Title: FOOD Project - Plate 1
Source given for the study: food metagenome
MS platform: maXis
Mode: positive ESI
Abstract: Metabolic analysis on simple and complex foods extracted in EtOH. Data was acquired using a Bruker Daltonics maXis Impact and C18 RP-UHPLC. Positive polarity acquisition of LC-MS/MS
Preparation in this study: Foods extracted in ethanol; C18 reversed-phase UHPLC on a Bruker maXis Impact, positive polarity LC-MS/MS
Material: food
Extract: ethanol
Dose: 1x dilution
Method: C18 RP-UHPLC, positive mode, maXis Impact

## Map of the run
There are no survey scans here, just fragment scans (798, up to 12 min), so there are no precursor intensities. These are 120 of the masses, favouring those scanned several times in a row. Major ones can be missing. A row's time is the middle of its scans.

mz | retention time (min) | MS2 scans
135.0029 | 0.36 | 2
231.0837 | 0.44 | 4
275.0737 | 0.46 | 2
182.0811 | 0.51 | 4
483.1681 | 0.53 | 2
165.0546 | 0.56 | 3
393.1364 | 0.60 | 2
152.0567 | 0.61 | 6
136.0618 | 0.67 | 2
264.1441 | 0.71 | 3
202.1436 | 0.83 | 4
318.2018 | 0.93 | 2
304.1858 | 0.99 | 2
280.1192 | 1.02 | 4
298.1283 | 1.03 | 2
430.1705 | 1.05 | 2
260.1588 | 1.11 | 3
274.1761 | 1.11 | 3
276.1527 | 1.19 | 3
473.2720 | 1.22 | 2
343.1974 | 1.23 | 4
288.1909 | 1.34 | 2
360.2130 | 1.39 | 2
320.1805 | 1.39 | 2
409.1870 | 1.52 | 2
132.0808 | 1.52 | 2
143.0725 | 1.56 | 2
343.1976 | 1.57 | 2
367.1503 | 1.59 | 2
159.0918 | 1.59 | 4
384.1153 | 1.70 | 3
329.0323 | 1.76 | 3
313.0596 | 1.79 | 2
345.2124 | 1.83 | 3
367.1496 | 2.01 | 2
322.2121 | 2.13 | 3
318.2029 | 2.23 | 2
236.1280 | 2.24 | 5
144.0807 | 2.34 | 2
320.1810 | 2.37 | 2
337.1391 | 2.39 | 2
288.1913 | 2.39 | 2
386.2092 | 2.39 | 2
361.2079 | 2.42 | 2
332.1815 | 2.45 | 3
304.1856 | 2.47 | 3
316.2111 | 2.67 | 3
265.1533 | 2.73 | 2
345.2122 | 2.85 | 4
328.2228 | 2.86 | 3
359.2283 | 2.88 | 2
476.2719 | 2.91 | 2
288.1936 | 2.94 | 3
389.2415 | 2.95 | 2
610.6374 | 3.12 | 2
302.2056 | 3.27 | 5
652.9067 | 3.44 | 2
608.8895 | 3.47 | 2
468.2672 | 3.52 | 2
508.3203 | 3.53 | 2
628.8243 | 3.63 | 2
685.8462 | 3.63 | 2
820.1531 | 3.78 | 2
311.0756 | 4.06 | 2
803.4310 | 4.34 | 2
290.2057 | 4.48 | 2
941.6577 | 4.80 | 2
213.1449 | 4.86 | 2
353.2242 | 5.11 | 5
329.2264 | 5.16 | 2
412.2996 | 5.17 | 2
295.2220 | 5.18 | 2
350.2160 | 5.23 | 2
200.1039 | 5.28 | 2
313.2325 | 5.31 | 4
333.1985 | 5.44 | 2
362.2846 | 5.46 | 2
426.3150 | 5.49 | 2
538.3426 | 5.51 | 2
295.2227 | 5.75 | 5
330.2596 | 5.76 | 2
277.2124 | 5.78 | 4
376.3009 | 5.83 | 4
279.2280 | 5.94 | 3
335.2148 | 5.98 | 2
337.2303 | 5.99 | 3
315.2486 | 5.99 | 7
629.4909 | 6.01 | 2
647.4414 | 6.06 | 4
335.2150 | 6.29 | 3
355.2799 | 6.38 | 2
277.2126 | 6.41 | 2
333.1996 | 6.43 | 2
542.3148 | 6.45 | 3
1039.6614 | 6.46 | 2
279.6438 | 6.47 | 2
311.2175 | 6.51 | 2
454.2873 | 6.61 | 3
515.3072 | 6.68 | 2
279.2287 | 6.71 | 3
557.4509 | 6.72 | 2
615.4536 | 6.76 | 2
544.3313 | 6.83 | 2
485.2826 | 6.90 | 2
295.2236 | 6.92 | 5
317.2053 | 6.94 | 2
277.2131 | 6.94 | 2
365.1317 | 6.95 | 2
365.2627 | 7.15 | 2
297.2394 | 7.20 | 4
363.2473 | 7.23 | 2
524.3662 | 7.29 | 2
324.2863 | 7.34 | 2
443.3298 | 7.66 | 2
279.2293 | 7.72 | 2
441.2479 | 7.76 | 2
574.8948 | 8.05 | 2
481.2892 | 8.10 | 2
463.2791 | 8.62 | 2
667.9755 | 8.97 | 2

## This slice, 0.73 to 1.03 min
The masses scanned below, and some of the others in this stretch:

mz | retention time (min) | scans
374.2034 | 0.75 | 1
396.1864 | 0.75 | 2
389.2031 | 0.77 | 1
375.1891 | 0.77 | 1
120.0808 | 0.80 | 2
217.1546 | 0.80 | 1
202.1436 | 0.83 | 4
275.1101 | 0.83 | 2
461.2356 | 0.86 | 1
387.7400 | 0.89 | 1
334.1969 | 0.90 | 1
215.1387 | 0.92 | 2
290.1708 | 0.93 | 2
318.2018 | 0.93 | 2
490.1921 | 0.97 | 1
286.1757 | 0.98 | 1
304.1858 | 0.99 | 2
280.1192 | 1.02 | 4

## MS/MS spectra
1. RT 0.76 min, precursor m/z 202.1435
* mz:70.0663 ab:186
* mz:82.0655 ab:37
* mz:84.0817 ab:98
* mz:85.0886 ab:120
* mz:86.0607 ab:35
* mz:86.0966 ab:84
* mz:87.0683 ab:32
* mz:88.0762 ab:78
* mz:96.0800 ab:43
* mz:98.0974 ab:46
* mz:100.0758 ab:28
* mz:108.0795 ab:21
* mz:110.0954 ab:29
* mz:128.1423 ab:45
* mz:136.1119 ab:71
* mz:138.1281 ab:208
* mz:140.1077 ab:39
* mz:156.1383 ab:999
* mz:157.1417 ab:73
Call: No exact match. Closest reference: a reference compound, CC(C)CC(NCCCCCC(=O)O)C(=O)O ([M+H]+ 246.1700), shifted by -44.0262 (-C2H4O). Ion C10H20NO3+, neutral C10H19NO3. The link is tentative.
Peak formulas, by exact mass: 70.0663 = C4H8N+; 82.0655 = C5H8N+; 86.0966 = C5H12N+; 88.0762 = C4H10NO+; 96.0800 = C6H10N+; 98.0974 = C6H12N+; 138.1281 = C9H16N+ loss of CH2O2 + H2O; 140.1077 = C8H14NO+ loss of C2H6O2; 156.1383 = C9H18NO+ loss of CH2O2

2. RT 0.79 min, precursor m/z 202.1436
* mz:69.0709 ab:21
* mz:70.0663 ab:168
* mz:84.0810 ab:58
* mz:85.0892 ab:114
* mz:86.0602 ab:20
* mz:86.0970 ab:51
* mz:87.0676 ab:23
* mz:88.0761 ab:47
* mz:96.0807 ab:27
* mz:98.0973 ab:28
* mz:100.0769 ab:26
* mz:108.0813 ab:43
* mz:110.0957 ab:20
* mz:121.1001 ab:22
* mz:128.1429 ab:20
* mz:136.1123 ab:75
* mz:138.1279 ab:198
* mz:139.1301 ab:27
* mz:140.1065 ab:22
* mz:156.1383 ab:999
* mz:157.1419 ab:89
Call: C10H20NO3+; most likely C10H19NO3 as [M+H]+. No structure assigned. Likely class: Carboxylic acids and derivatives.
Peak formulas, by exact mass: 70.0663 = C4H8N+; 84.0810 = C5H10N+; 86.0970 = C5H12N+; 88.0761 = C4H10NO+; 108.0813 = C7H10N+; 136.1123 = C9H14N+; 138.1279 = C9H16N+ loss of CH2O2 + H2O; 156.1383 = C9H18NO+ loss of CH2O2
Ranked candidates for C10H19NO3 [M+H]+: CC(=O)C(C)NC(CC(C)C)C(=O)O (in silico): 0.08; CCC(C)C(NC(C)C(C)=O)C(=O)O (in silico): 0.07; none of these: 0.85

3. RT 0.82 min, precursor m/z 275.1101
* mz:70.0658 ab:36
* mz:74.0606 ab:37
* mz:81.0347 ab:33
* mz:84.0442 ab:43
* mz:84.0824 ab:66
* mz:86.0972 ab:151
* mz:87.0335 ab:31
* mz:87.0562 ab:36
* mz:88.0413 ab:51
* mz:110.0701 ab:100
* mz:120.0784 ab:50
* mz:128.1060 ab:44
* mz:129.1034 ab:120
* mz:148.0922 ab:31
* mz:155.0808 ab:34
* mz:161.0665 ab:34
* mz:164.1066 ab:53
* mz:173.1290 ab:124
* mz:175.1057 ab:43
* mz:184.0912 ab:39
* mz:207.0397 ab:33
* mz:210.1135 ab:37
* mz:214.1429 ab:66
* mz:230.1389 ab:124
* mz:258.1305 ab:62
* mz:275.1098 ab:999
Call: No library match. No formula scored well. Fragments with one fitting formula: 84.0442 C4H6NO+, 74.0606 C3H8NO+, 70.0658 C4H8N+. Possible markers: 84.0442 (glutamate or glutamine fragment), 70.0658 (proline immonium).

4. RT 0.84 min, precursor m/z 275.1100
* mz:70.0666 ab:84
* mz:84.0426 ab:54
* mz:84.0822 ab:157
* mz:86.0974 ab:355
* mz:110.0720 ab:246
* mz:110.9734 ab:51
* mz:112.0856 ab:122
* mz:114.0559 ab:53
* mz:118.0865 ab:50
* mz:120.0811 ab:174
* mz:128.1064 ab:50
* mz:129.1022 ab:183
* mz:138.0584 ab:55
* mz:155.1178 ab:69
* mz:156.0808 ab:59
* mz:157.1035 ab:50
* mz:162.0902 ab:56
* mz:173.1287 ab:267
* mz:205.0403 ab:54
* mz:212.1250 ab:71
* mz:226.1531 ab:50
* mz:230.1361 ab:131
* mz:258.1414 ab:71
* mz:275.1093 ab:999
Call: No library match. No formula scored well. Fragments with one fitting formula: 120.0811 C8H10N+, 118.0865 C5H12NO2+. Possible markers: 120.0811 (phenylalanine immonium).

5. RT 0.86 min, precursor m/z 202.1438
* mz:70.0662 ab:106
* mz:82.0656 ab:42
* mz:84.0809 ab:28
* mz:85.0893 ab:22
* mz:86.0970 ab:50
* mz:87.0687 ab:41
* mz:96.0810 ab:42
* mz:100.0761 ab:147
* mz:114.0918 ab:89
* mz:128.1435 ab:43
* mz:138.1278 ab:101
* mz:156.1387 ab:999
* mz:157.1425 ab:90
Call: C10H20NO3+; most likely C10H19NO3 as [M+H]+. No structure assigned. Likely class: Carboxylic acids and derivatives.
Peak formulas, by exact mass: 70.0662 = C4H8N+; 82.0656 = C5H8N+; 86.0970 = C5H12N+; 96.0810 = C6H10N+; 100.0761 = C5H10NO+; 114.0918 = C6H12NO+ loss of C4H8O2; 128.1435 = C8H18N+ loss of C2H2O3; 138.1278 = C9H16N+ loss of CH2O2 + H2O; 156.1387 = C9H18NO+ loss of CH2O2
Ranked candidates for C10H19NO3 [M+H]+: CC(=O)C(C)NC(CC(C)C)C(=O)O (in silico): 0.08; CCC(C)C(NC(C)C(C)=O)C(=O)O (in silico): 0.07; none of these: 0.85

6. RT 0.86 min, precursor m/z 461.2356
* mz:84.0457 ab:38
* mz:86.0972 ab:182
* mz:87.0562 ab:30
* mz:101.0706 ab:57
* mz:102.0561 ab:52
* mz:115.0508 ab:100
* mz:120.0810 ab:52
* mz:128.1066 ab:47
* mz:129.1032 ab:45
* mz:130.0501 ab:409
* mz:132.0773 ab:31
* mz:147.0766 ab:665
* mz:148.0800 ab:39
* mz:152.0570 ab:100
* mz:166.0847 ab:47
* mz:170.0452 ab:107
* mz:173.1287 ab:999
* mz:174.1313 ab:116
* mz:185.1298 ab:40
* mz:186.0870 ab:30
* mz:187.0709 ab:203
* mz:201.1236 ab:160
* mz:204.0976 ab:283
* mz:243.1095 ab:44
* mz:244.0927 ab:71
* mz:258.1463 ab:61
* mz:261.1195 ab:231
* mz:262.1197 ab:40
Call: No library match. No formula scored well. Fragments with one fitting formula: 130.0501 C5H8NO3+, 120.0810 C8H10N+, 102.0561 C4H8NO2+, 101.0706 C4H9N2O+, 86.0972 C5H12N+. Possible markers: 86.0972 (leucine or isoleucine immonium).

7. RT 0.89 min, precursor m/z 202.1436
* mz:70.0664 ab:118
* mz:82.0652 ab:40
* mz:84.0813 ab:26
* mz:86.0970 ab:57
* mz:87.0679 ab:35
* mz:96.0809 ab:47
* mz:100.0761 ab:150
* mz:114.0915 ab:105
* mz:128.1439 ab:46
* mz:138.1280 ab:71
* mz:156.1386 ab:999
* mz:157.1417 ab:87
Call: C10H20NO3+; most likely C10H19NO3 as [M+H]+. No structure assigned. Likely class: Carboxylic acids and derivatives.
Peak formulas, by exact mass: 86.0970 = C5H12N+; 96.0809 = C6H10N+; 100.0761 = C5H10NO+; 114.0915 = C6H12NO+ loss of C4H8O2; 128.1439 = C8H18N+ loss of C2H2O3; 138.1280 = C9H16N+ loss of CH2O2 + H2O; 156.1386 = C9H18NO+ loss of CH2O2
Ranked candidates for C10H19NO3 [M+H]+: CC(=O)C(C)NC(CC(C)C)C(=O)O (in silico): 0.08; CCC(C)C(NC(C)C(C)=O)C(=O)O (in silico): 0.07; none of these: 0.85

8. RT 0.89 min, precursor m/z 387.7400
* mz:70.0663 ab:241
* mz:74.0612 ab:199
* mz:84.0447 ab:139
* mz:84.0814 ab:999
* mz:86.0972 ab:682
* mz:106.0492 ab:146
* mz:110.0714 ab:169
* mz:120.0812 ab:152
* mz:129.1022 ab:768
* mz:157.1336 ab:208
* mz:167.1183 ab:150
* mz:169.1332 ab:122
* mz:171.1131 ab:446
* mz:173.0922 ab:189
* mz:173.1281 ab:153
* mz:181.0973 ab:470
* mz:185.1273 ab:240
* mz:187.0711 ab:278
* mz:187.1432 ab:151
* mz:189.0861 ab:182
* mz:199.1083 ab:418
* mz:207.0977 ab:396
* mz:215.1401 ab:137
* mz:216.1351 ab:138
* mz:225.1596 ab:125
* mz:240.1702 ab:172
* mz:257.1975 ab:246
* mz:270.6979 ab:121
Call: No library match. No formula scored well. Fragments with one fitting formula: 120.0812 C8H10N+, 106.0492 C3H8NO3+, 86.0972 C5H12N+, 84.0814 C5H10N+, 84.0447 C4H6NO+, 74.0612 C3H8NO+, 70.0663 C4H8N+. Possible markers: 120.0812 (phenylalanine immonium), 86.0972 (leucine or isoleucine immonium), 84.0814 (lysine or pipecolate immonium).

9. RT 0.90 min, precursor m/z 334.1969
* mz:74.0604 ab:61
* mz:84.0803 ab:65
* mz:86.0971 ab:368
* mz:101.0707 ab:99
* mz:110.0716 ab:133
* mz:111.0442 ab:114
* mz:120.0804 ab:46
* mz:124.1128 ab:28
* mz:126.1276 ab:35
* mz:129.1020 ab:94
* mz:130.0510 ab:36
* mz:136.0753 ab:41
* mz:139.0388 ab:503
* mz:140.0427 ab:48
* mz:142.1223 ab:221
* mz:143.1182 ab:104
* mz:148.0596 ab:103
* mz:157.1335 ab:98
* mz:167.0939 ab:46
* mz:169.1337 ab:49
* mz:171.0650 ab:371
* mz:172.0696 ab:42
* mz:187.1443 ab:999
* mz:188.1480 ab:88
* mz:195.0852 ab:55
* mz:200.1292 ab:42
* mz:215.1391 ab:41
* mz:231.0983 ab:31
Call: C14H28N3O6+; most likely C14H27N3O6 as [M+H]+. No structure assigned.
Peak formulas, by exact mass: 74.0604 = C3H8NO+; 84.0803 = C5H10N+; 86.0971 = C5H12N+; 101.0707 = C4H9N2O+; 110.0716 = C5H8N3+; 111.0442 = C6H7O2+; 120.0804 = C8H10N+; 136.0753 = C8H10NO+; 139.0388 = C7H7O3+; 142.1223 = C8H16NO+; 143.1182 = C7H15N2O+; 148.0596 = C5H10NO4+; 157.1335 = C8H17N2O+; 169.1337 = C9H17N2O+; 171.0650 = C8H11O4+; 187.1443 = C9H19N2O2+; 200.1292 = C10H18NO3+; 215.1391 = C10H19N2O3+
Ranked candidates for C14H27N3O6 [M+H]+: Leu-Thr-Thr, CC(C)CC(N)C(=O)NC(C(=O)NC(C(=O)O)C(C)O)C(C)O: 0.14; Ile-Thr-Thr, CCC(C)C(N)C(=O)NC(C(=O)NC(C(=O)O)C(C)O)C(C)O: 0.09; none of these: 0.77

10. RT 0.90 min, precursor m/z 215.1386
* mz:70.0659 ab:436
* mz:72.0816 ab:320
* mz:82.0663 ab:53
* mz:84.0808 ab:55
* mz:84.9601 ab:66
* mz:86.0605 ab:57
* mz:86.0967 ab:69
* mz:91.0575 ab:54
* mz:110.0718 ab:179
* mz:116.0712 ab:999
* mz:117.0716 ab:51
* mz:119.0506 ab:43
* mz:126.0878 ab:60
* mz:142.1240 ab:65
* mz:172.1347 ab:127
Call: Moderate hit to Valylproline, O=C(C(N)C(C)C)N1CCCC1C(=O)O; C10H18N2O3 as [M+H]+. The formula is firmer than the structure. (Organic acids and derivatives > Carboxylic acids and derivatives).
Peak formulas, by exact mass: 70.0659 = C4H8N+; 72.0816 = C4H10N+; 84.0808 = C5H10N+; 86.0967 = C5H12N+; 116.0712 = C5H10NO2+ loss of C5H9NO

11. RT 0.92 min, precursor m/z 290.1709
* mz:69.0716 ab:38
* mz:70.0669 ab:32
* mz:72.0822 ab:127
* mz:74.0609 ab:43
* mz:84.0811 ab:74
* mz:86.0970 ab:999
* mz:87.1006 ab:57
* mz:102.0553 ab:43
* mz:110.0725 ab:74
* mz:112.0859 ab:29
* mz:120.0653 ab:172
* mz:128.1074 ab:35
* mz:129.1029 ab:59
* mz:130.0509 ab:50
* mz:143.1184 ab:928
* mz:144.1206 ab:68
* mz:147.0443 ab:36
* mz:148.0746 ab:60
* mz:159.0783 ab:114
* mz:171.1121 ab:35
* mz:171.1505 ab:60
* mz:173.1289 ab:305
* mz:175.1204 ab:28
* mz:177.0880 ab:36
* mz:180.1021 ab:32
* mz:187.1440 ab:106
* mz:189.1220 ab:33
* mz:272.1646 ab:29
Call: C12H24N3O5+; most likely C12H23N3O5 as [M+H]+. No structure assigned.
Peak formulas, by exact mass: 74.0609 = C3H8NO+; 84.0811 = C5H10N+; 86.0970 = C5H12N+; 102.0553 = C4H8NO2+; 120.0653 = C4H10NO3+; 130.0509 = C5H8NO3+; 143.1184 = C7H15N2O+; 148.0746 = C9H10NO+; 159.0783 = C9H9N3+•; 171.1505 = C9H19N2O+; 173.1289 = C8H17N2O2+; 187.1440 = C9H19N2O2+
Ranked candidates for C12H23N3O5 [M+H]+: Gly-Ile-Thr, CCC(C)C(NC(=O)CN)C(=O)NC(C(=O)O)C(C)O: 0.23; Gly-Leu-Thr, CC(C)CC(NC(=O)CN)C(=O)NC(C(=O)O)C(C)O: 0.05; none of these: 0.72

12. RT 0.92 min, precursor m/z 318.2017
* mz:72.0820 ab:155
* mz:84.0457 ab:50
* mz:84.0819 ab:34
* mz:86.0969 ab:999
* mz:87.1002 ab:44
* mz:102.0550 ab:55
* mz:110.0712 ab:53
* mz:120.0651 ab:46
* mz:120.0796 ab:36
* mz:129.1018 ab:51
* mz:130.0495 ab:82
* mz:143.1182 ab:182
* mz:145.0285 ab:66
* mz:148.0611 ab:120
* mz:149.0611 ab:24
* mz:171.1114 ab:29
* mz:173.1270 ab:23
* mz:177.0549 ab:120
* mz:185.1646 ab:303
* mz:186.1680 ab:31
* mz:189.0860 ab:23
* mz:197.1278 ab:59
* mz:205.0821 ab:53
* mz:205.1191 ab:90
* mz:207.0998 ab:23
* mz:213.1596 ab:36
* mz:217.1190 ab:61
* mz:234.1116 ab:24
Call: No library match. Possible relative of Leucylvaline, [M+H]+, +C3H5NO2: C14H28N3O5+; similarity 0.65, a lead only. Tentative formulas, best first: C14H28N3O5+, score 0.23. Fragments with one fitting formula: 130.0495 C5H8NO3+, 102.0550 C4H8NO2+, 86.0969 C5H12N+, 72.0820 C4H10N+. Possible markers: 86.0969 (leucine or isoleucine immonium).

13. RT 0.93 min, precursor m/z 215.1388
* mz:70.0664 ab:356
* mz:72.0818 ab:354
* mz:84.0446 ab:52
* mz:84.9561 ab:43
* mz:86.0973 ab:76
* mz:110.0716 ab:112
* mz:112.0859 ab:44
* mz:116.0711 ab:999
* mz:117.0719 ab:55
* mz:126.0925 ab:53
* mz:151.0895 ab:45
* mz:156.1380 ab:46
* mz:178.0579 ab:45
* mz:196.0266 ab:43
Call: Likely Valylproline, CC(C)C(N)C(=O)N1CCCC1C(=O)O or a close isomer (C10H18N2O3, [M+H]+). Likely class: Carboxylic acids and derivatives.
Peak formulas, by exact mass: 72.0818 = C4H10N+; 84.0446 = C4H6NO+; 86.0973 = C5H12N+; 116.0711 = C5H10NO2+ loss of C5H9NO; 126.0925 = C7H12NO+ loss of C3H7NO2; 156.1380 = C9H18NO+ loss of CHNO2

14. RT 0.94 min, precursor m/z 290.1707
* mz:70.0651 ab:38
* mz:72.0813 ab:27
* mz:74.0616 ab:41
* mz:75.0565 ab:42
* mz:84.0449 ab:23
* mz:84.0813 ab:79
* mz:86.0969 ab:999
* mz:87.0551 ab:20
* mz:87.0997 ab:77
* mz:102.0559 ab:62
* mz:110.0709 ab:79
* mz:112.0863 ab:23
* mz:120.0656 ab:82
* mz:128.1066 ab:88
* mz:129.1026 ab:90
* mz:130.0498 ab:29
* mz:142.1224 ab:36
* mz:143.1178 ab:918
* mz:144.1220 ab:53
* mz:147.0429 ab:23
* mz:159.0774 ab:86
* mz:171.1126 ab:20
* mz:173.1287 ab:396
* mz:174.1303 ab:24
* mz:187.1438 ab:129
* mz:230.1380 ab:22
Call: C12H24N3O5+; most likely C12H23N3O5 as [M+H]+. No structure assigned.
Peak formulas, by exact mass: 75.0565 = C2H7N2O+; 84.0813 = C5H10N+; 86.0969 = C5H12N+; 102.0559 = C4H8NO2+; 110.0709 = C5H8N3+; 120.0656 = C4H10NO3+; 128.1066 = C7H14NO+; 143.1178 = C7H15N2O+; 159.0774 = C6H11N2O3+; 173.1287 = C8H17N2O2+; 187.1438 = C9H19N2O2+
Ranked candidates for C12H23N3O5 [M+H]+: Gly-Ile-Thr, CCC(C)C(NC(=O)CN)C(=O)NC(C(=O)O)C(C)O: 0.23; Gly-Leu-Thr, CC(C)CC(NC(=O)CN)C(=O)NC(C(=O)O)C(C)O: 0.05; none of these: 0.72

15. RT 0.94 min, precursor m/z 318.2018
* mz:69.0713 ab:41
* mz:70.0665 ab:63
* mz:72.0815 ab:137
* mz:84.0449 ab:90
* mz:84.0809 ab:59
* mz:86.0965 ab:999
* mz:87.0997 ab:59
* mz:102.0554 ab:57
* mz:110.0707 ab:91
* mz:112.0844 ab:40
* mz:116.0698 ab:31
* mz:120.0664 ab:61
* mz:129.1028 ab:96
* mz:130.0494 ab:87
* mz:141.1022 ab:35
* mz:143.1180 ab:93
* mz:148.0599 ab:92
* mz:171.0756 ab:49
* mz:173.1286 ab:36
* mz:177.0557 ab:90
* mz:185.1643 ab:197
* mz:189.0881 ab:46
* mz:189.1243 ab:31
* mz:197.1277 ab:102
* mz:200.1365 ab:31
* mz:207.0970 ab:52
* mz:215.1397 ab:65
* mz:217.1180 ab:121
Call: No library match. Tentative formulas, best first: C14H28N3O5+, score 0.26. Fragments with one fitting formula: 130.0494 C5H8NO3+, 102.0554 C4H8NO2+, 86.0965 C5H12N+, 84.0809 C5H10N+, 84.0449 C4H6NO+, 72.0815 C4H10N+. Possible markers: 86.0965 (leucine or isoleucine immonium).

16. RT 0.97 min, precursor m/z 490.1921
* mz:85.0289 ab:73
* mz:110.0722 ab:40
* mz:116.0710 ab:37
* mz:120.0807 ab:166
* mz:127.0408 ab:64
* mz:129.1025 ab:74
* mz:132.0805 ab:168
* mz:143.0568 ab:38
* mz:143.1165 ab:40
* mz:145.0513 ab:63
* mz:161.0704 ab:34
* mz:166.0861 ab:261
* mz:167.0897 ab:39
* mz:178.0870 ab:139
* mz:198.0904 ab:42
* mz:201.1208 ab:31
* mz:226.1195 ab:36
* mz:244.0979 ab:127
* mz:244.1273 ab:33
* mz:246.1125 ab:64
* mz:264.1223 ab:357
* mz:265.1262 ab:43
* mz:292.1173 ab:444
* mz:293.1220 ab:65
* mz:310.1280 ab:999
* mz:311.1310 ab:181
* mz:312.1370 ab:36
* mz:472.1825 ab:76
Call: C21H32NO12+; most likely C21H31NO12 as [M+H]+. No structure assigned. Likely class: Carboxylic acids and derivatives.
Peak formulas, by exact mass: 85.0289 = C4H5O2+; 120.0807 = C8H10N+; 132.0805 = C9H10N+; 166.0861 = C9H12NO2+; 178.0870 = C10H12NO2+; 198.0904 = C13H12NO+; 244.0979 = C14H14NO3+; 246.1125 = C14H16NO3+; 264.1223 = C14H18NO4+; 292.1173 = C15H18NO5+; 310.1280 = C15H20NO6+; 472.1825 = C21H30NO11+ loss of H2O
Ranked candidates for C21H31NO12 [M+H]+: O=C(O)C(Cc1ccccc1)NCC1(O)OCC(O)C(OC2OC(CO)C(O)C(O)C2O)C1O: 0.24; O=C(O)C(Cc1ccccc1)NCC1(O)OC(CO)C(OC2OC(CO)C(O)C(O)C2O)C1O (in silico): 0.06; none of these: 0.70

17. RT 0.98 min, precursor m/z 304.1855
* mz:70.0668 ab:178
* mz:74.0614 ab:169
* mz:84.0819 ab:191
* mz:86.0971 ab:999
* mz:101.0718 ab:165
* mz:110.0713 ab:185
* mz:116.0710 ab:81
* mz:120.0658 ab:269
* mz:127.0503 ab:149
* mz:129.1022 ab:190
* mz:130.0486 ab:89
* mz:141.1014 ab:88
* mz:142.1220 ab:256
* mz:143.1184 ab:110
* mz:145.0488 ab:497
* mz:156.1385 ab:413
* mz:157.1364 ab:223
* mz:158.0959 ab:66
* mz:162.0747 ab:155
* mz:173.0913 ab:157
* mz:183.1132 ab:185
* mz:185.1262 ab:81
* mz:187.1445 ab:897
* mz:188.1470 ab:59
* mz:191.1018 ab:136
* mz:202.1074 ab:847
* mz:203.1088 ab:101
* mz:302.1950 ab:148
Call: Best ion formula, uncertain: C13H26N3O5+. This ion alone may not settle the call.
Peak formulas, by exact mass: 84.0819 = C5H10N+; 86.0971 = C5H12N+; 101.0718 = C4H9N2O+; 110.0713 = C5H8N3+; 116.0710 = C5H10NO2+; 120.0658 = C4H10NO3+; 127.0503 = C5H7N2O2+; 141.1014 = C7H13N2O+; 142.1220 = C8H16NO+; 143.1184 = C7H15N2O+; 145.0488 = C6H9O4+; 156.1385 = C9H18NO+; 158.0959 = C11H12N+; 173.0913 = C7H13N2O3+; 183.1132 = C9H15N2O2+; 187.1445 = C9H19N2O2+; 191.1018 = C7H15N2O4+; 202.1074 = C9H16NO4+

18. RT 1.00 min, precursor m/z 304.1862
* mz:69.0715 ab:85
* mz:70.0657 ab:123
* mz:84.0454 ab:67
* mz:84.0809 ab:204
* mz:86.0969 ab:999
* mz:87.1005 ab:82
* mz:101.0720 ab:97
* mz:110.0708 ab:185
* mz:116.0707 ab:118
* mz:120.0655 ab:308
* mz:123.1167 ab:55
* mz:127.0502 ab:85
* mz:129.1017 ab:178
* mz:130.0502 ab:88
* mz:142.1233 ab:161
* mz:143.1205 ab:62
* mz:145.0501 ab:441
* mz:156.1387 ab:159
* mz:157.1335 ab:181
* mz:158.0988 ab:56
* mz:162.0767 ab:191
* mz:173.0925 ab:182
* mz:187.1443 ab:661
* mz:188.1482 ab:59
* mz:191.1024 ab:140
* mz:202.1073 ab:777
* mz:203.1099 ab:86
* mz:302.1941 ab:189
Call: Best ion formula, uncertain: C13H26N3O5+.
Peak formulas, by exact mass: 70.0657 = C4H8N+; 84.0454 = C4H6NO+; 84.0809 = C5H10N+; 86.0969 = C5H12N+; 101.0720 = C4H9N2O+; 110.0708 = C5H8N3+; 116.0707 = C5H10NO2+; 120.0655 = C4H10NO3+; 123.1167 = C9H15+; 127.0502 = C5H7N2O2+; 130.0502 = C5H8NO3+; 142.1233 = C8H16NO+; 145.0501 = C6H9O4+; 156.1387 = C9H18NO+; 157.1335 = C8H17N2O+; 162.0767 = C6H12NO4+; 173.0925 = C7H13N2O3+; 187.1443 = C9H19N2O2+; 191.1024 = C7H15N2O4+; 202.1073 = C9H16NO4+
Ranked candidates for C13H25N3O5 [M+H]+: Ala-Leu-Thr, CC(C)CC(NC(=O)C(C)N)C(=O)NC(C(=O)O)C(C)O: 0.05; Ile-Ala-Thr, CCC(C)C(N)C(=O)NC(C)C(=O)NC(C(=O)O)C(C)O: 0.03; Leu-Ala-Thr, CC(C)CC(N)C(=O)NC(C)C(=O)NC(C(=O)O)C(C)O: 0.03; none of these: 0.89

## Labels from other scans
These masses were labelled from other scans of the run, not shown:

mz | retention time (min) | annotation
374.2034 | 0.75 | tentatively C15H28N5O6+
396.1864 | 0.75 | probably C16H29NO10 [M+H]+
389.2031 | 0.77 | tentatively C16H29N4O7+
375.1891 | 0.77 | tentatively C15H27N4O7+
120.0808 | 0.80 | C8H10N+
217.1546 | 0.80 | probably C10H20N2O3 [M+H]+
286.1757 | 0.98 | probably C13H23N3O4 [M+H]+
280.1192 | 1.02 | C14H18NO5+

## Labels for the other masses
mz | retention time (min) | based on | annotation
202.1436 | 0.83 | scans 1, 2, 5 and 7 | probably C10H19NO3 [M+H]+
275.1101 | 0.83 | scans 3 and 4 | no label
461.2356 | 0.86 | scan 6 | no label
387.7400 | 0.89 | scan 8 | no label
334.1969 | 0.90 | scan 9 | probably C14H27N3O6 [M+H]+
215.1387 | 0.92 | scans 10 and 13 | likely Valylproline or an isomer, C10H18N2O3 [M+H]+
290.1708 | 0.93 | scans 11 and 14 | probably C12H23N3O5 [M+H]+
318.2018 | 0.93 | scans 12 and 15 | no label
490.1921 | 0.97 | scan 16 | probably C21H31NO12 [M+H]+
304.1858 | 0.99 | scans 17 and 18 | tentatively C13H26N3O5+